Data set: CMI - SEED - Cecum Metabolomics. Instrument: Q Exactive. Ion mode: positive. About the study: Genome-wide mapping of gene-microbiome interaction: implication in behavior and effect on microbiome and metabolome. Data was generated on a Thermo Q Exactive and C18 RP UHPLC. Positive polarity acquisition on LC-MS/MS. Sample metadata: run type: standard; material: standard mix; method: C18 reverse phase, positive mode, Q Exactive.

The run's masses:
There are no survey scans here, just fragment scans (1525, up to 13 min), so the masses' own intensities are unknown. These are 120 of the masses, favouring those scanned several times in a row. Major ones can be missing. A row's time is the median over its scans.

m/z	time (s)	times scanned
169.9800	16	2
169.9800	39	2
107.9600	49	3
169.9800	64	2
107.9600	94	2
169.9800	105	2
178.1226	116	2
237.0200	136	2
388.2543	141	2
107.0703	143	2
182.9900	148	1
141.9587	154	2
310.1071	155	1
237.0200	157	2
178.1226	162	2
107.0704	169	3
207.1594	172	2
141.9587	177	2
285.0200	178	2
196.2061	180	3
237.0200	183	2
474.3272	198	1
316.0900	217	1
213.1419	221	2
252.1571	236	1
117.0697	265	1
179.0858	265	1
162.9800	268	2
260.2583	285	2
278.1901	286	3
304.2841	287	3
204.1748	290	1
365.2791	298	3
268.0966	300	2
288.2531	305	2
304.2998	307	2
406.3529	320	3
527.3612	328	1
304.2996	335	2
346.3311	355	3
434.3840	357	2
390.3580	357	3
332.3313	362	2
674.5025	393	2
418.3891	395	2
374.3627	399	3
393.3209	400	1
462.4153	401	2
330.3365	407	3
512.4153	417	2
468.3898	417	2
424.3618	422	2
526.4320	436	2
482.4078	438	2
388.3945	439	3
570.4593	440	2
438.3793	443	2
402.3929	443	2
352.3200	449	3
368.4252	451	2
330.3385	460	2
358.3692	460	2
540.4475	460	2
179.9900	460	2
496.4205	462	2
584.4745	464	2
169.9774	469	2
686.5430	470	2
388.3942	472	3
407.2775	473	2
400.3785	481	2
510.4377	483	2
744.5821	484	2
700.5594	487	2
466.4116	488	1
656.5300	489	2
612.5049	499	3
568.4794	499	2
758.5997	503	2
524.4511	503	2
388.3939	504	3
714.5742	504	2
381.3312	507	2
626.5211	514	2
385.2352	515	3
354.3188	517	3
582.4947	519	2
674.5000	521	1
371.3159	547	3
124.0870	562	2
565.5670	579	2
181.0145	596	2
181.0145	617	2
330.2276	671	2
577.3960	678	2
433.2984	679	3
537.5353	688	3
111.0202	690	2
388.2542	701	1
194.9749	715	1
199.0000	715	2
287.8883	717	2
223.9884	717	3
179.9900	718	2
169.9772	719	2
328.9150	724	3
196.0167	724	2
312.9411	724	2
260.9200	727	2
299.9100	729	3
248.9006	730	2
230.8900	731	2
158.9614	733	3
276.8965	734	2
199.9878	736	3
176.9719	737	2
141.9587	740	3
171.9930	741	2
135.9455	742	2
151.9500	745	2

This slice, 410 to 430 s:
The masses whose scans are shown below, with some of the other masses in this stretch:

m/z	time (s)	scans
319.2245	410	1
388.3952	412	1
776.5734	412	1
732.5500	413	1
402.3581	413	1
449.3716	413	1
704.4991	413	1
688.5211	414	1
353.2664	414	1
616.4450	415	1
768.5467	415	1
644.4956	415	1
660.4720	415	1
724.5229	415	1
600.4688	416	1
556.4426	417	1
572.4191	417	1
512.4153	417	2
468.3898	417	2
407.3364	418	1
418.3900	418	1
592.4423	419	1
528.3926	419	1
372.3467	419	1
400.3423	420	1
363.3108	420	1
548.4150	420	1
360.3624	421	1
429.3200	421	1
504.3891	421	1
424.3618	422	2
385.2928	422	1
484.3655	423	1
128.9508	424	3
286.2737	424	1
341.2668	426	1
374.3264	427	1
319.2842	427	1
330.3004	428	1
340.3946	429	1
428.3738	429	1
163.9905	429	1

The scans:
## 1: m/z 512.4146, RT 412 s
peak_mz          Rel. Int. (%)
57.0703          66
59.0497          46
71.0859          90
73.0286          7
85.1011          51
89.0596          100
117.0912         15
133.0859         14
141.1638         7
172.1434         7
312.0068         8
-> Tentatively Dodecylheptaglycol, CCCCCCCCCCCCOCCOCCOCCOCCOCCOCCOCCO or a related isomer (C26H54O8, [M+NH4]+). Class: Organooxygen compounds.
Peak assignments:
  57.0703 C4H9+
  59.0497 C3H7O+
  71.0859 C5H11+
  73.0286 C3H5O2+
  85.1011 C6H13+
  89.0596 C4H9O2+
  117.0912 C6H13O2+
  133.0859 C6H13O3+
  141.1638 C10H21+

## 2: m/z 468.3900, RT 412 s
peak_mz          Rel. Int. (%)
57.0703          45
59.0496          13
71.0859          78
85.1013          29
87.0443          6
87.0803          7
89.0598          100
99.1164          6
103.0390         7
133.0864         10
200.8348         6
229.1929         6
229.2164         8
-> Tentatively Hexaethylene glycol monododecyl ether, CCCCCCCCCCCCOCCOCCOCCOCCOCCOCCO or a related isomer (C24H50O7, [M+NH4]+). Class: Organooxygen compounds.
Peak assignments:
  57.0703 C4H9+
  59.0496 C3H7O+
  71.0859 C5H11+
  85.1013 C6H13+
  87.0443 C4H7O2+
  87.0803 C5H11O+
  99.1164 C7H15+
  103.0390 C4H7O3+
  229.2164 C14H29O2+

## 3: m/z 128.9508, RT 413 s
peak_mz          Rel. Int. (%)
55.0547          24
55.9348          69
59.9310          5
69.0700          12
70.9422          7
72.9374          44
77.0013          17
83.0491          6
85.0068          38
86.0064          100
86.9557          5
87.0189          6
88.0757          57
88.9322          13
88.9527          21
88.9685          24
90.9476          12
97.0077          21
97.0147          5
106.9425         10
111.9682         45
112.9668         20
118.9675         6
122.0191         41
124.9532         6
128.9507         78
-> Likely iron adduct ion: FeC2H3NO2+. A better scan would help confirm this.

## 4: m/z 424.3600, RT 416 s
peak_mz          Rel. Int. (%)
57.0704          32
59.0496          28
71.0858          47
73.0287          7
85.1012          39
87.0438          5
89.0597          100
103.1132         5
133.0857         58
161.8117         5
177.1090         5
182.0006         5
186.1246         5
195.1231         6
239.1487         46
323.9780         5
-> Fragments with one fitting formula: 133.0857 C6H13O3+, 89.0597 C4H9O2+, 87.0438 C4H7O2+, 85.1012 C6H13+, 73.0287 C3H5O2+, 71.0858 C5H11+, 59.0496 C3H7O+, 57.0704 C4H9+. Possible markers: 133.0857 (polyethylene glycol unit), 89.0597 (polyethylene glycol unit).

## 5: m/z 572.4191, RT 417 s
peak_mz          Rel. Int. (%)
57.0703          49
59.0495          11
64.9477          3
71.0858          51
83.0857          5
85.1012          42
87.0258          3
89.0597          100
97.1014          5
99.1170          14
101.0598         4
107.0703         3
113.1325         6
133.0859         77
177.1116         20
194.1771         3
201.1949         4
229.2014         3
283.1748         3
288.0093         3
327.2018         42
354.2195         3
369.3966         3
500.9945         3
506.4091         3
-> Fragments with one fitting formula: 133.0859 C6H13O3+, 113.1325 C8H17+, 99.1170 C7H15+, 89.0597 C4H9O2+, 85.1012 C6H13+, 83.0857 C6H11+, 71.0858 C5H11+, 59.0495 C3H7O+, 57.0703 C4H9+. Possible markers: 133.0859 (polyethylene glycol unit), 89.0597 (polyethylene glycol unit).

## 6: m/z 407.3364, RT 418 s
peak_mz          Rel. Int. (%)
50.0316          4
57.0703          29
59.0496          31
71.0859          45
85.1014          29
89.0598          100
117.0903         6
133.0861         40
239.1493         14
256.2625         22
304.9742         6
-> [M+H]+ of C22H46O6. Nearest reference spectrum Laureth-5, CCCCCCCCCCCCOCCOCCOCCOCCOCCO; the fit is partial, so an isomer is as likely. Branching and double-bond position are not determined by this spectrum. Compound class: Organic oxygen compounds > Organooxygen compounds.
Peak assignments:
  57.0703 C4H9+
  71.0859 C5H11+
  85.1014 C6H13+
  117.0903 C6H13O2+
  239.1493 C10H23O6+

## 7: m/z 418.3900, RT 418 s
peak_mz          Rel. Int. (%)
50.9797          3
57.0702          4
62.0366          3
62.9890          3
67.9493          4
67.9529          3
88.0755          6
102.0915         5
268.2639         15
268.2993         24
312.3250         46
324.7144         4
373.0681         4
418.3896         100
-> Ion C24H52NO4+, likely [M+H]+ of C24H51NO4; structure open.
Possible structures for C24H51NO4 [M+H]+ (probability):
  CCCCCCCCCCCCCCCCN(CCOCCO)CCOCCO (0.15)
  other (0.85)
Peak assignments:
  57.0702 C4H9+
  88.0755 C4H10NO+
  102.0915 C5H12NO+
  268.2993 C18H38N+
  312.3250 C20H42NO+
  418.3896 C24H52NO4+ (precursor)

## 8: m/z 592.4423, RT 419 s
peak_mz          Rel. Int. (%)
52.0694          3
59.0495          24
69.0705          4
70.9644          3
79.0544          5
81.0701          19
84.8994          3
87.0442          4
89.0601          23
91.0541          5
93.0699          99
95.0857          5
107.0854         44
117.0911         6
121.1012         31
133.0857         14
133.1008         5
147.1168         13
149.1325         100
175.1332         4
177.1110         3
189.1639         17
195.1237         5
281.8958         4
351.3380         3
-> Tentative formulas, best first: C31H62NO9+ 0.79. Assuming C31H62NO9+: assigned ions: 195.1237 C8H19O5+, 189.1639 C14H21+, 149.1325 C11H17+, 147.1168 C11H15+, 133.1008 C10H13+, 121.1012 C9H13+, 117.0911 C6H13O2+, 107.0854 C8H11+, 95.0857 C7H11+, 93.0699 C7H9+, 91.0541 C7H7+, 81.0701 C6H9+, 79.0544 C6H7+, 69.0705 C5H9+, 59.0495 C3H7O+.

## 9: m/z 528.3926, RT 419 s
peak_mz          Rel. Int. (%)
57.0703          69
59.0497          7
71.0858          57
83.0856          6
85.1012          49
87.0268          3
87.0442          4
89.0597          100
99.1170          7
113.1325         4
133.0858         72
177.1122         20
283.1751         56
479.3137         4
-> Fragments with one fitting formula: 133.0858 C6H13O3+, 99.1170 C7H15+, 89.0597 C4H9O2+, 85.1012 C6H13+, 83.0856 C6H11+, 71.0858 C5H11+, 59.0497 C3H7O+, 57.0703 C4H9+. Possible markers: 133.0858 (polyethylene glycol unit), 89.0597 (polyethylene glycol unit).

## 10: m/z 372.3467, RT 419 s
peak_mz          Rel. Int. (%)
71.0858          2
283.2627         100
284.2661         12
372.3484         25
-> [M]+ of C22H46NO3; probably 2-hexadecanoyloxyethyl-(2-hydroxyethyl)-dimethylazanium, CCCCCCCCCCCCCCCC(=O)OCC[N+](C)(C)CCO or a near isomer.
Peak assignments:
  283.2627 C18H35O2+ loss of C4H11NO
  372.3484 C22H46NO3+ (precursor)

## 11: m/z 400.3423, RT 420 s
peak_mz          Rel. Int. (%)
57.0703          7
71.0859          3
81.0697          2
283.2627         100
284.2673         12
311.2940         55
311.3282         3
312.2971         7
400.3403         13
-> Tentative composition C23H46NO4+.
Peak assignments:
  57.0703 C4H9+
  283.2627 C18H35O2+
  311.2940 C20H39O2+ loss of C3H7NO2
  400.3403 C23H46NO4+ (precursor)

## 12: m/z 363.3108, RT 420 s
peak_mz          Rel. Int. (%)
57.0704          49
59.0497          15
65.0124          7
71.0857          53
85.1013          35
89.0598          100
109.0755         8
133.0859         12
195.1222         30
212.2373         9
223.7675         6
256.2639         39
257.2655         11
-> Tentative: 3,6,9,12-Tetraoxatetracosan-1-ol (C20H42O5, [M+H]+), C(CO)OCCOCCOCCOCCCCCCCCCCCC, or a close isomer. Chain, branch and double-bond positions are not determined.
Peak assignments:
  57.0704 C4H9+
  71.0857 C5H11+
  85.1013 C6H13+
  195.1222 C8H19O5+

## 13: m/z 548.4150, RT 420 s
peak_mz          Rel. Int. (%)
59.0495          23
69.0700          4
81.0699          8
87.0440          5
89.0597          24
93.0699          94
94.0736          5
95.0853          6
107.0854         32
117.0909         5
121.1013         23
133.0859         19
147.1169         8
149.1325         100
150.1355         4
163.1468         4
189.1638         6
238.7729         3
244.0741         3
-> The ion is best explained as C29H58NO8+.
Peak assignments:
  59.0495 C3H7O+
  81.0699 C6H9+
  87.0440 C4H7O2+
  93.0699 C7H9+
  95.0853 C7H11+
  107.0854 C8H11+
  117.0909 C6H13O2+
  121.1013 C9H13+
  147.1169 C11H15+
  149.1325 C11H17+
  189.1638 C14H21+

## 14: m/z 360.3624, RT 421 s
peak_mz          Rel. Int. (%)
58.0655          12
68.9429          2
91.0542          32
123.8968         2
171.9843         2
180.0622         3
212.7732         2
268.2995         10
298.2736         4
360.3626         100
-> Cetalkonium, CCCCCCCCCCCCCCCC[N+](C)(C)Cc1ccccc1 or a close isomer (C25H46N, [M]+). Class: Benzene and substituted derivatives.
Possible structures for C25H46N [M]+ (probability):
  Cetalkonium, CCCCCCCCCCCCCCCC[N+](C)(C)Cc1ccccc1 (0.47)
  other (0.53)
Peak assignments:
  58.0655 C3H8N+
  91.0542 C7H7+
  268.2995 C18H38N+ loss of C7H8
  360.3626 C25H46N+ (precursor)

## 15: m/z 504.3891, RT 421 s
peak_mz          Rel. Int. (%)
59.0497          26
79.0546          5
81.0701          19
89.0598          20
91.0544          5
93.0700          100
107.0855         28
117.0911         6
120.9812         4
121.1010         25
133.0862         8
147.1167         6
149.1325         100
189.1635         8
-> Tentative composition C27H54NO7+. This spectrum alone may not be enough to confirm it.
Peak assignments:
  59.0497 C3H7O+
  79.0546 C6H7+
  81.0701 C6H9+
  91.0544 C7H7+
  93.0700 C7H9+
  107.0855 C8H11+
  117.0911 C6H13O2+
  121.1010 C9H13+
  147.1167 C11H15+
  149.1325 C11H17+
  189.1635 C14H21+

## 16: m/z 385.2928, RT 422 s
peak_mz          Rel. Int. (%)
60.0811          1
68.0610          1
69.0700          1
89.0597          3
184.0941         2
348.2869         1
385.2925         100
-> Elutes with scan 12, and the two masses fit one molecule, C20H42O5, as [M+H]+ there and [M+Na]+ here. [M+Na]+ of C20H42O5; probably 3,6,9,12-Tetraoxatetracosan-1-ol, CCCCCCCCCCCCOCCOCCOCCOCCO or a near isomer. This ion alone may not settle the call.
Peak assignments:
  69.0700 C5H9+
  385.2925 C20H42NaO5+ (precursor)

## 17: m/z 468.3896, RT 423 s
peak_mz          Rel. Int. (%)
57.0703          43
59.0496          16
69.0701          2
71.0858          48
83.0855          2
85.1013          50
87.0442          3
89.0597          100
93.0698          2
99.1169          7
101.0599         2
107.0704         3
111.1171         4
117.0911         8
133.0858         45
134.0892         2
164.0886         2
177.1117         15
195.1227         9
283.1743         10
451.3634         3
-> Tentatively Hexaethylene glycol monododecyl ether, CCCCCCCCCCCCOCCOCCOCCOCCOCCOCCO or a related isomer (C24H50O7, [M+NH4]+). Class: Organooxygen compounds.
Peak assignments:
  57.0703 C4H9+
  59.0496 C3H7O+
  71.0858 C5H11+
  85.1013 C6H13+
  99.1169 C7H15+
  117.0911 C6H13O2+
  195.1227 C8H19O5+
  283.1743 C12H27O7+

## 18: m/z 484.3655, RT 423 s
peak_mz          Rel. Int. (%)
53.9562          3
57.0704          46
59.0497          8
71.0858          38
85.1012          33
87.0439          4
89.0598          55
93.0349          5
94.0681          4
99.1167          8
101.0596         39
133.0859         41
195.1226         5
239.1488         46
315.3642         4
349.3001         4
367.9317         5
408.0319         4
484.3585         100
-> Fragments with one fitting formula: 133.0859 C6H13O3+, 101.0596 C5H9O2+, 99.1167 C7H15+, 89.0598 C4H9O2+, 87.0439 C4H7O2+, 85.1012 C6H13+, 71.0858 C5H11+, 59.0497 C3H7O+, 57.0704 C4H9+. Possible markers: 133.0859 (polyethylene glycol unit), 89.0598 (polyethylene glycol unit).

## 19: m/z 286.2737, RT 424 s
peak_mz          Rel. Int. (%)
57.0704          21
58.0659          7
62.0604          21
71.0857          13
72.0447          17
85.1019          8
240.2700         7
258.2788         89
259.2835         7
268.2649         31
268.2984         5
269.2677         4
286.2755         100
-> Ion C17H36NO2+, likely [M+H]+ of C17H35NO2; structure open.
Peak assignments:
  57.0704 C4H9+
  58.0659 C3H8N+
  62.0604 C2H8NO+
  71.0857 C5H11+
  72.0447 C3H6NO+
  85.1019 C6H13+
  258.2788 C16H36NO+ loss of CO
  286.2755 C17H36NO2+ (precursor)

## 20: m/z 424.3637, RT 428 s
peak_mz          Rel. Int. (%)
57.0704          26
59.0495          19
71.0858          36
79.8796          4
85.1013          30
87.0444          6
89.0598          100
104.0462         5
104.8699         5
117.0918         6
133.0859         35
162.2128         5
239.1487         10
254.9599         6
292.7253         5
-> Comes out with scan 6, and the two masses fit one molecule, C22H46O6, as [M+H]+ there and [M+NH4]+ here. [M+NH4]+ of C22H46O6; probably Laureth-5, CCCCCCCCCCCCOCCOCCOCCOCCOCCO or a near isomer.
Peak assignments:
  57.0704 C4H9+
  59.0495 C3H7O+
  71.0858 C5H11+
  85.1013 C6H13+
  87.0444 C4H7O2+
  117.0918 C6H13O2+
  239.1487 C10H23O6+

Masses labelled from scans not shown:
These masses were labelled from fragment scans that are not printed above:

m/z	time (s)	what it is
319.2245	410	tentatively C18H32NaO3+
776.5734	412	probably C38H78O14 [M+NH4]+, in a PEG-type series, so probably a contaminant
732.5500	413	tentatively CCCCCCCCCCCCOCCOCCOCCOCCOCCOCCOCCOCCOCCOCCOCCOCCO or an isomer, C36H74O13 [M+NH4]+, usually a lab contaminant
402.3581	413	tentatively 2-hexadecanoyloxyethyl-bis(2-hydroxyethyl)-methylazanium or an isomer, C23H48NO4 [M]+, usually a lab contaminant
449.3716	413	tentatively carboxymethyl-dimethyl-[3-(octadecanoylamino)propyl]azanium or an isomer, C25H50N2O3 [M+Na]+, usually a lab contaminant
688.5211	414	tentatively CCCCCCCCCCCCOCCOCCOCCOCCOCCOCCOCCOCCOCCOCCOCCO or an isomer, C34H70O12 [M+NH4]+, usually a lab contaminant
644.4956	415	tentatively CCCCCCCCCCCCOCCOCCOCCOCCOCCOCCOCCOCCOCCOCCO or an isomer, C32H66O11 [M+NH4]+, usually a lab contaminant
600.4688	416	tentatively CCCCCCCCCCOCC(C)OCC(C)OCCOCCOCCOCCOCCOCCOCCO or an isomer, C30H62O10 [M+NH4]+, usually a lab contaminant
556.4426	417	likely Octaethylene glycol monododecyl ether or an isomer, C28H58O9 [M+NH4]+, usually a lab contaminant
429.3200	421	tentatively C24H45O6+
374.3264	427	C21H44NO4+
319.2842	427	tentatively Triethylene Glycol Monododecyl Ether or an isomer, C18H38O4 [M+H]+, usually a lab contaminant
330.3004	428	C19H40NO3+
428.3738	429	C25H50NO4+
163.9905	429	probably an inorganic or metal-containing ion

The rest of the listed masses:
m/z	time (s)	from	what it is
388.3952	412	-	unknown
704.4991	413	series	likely an ethoxylated polymer, one of a series 44.026 Da apart in neutral mass
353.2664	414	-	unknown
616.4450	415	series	likely an ethoxylated polymer, one of a series 44.026 Da apart in neutral mass
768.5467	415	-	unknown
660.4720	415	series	likely an ethoxylated polymer, one of a series 44.026 Da apart in neutral mass
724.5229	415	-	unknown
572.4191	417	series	likely an ethoxylated polymer, one of a series 44.026 Da apart in neutral mass
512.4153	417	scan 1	tentatively Dodecylheptaglycol or an isomer, C26H54O8 [M+NH4]+, usually a lab contaminant
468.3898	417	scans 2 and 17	tentatively Hexaethylene glycol monododecyl ether or an isomer, C24H50O7 [M+NH4]+, usually a lab contaminant
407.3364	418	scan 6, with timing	probably [M+H]+ of the molecule that gives 424.3618 (likely Laureth-5 or an isomer), usually a lab contaminant
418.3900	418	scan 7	probably C24H51NO4 [M+H]+
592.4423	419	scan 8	unknown
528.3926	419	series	likely an ethoxylated polymer, one of a series 44.026 Da apart in neutral mass
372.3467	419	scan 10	likely 2-hexadecanoyloxyethyl-(2-hydroxyethyl)-dimethylazanium or an isomer, C22H46NO3 [M]+
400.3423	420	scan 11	tentatively C23H46NO4+
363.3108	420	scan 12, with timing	probably [M+H]+ of the molecule that gives 385.2928 (likely 3,6,9,12-Tetraoxatetracosan-1-ol or an isomer), usually a lab contaminant
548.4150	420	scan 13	C29H58NO8+
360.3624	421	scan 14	Cetalkonium or an isomer, C25H46N [M]+, usually a lab contaminant
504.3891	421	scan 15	tentatively C27H54NO7+
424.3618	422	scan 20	likely Laureth-5 or an isomer, C22H46O6 [M+NH4]+, usually a lab contaminant
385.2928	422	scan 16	likely 3,6,9,12-Tetraoxatetracosan-1-ol or an isomer, C20H42O5 [M+Na]+, usually a lab contaminant
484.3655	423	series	likely an ethoxylated polymer, one of a series 44.026 Da apart in neutral mass
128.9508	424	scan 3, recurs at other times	probably an iron adduct ion (perhaps background, or a peak's tail)
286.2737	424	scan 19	probably C17H35NO2 [M+H]+
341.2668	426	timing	probably [M+Na]+ of the molecule that gives 319.2842 (tentatively Triethylene Glycol Monododecyl Ether or an isomer), usually a lab contaminant
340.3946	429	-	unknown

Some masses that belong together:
- At 422 s, 2 masses probably come from one molecule, likely Laureth-5 or an isomer (C22H46O6), usually a lab contaminant: 424.3618 [M+NH4]+ and 407.3364 [M+H]+.
- At 422 s, 2 masses probably come from one molecule, likely 3,6,9,12-Tetraoxatetracosan-1-ol or an isomer (C20H42O5), usually a lab contaminant: 385.2928 [M+Na]+ and 363.3108 [M+H]+.
- At 427 s, 2 masses probably come from one molecule, tentatively Triethylene Glycol Monododecyl Ether or an isomer (C18H38O4), usually a lab contaminant: 319.2842 [M+H]+ and 341.2668 [M+Na]+.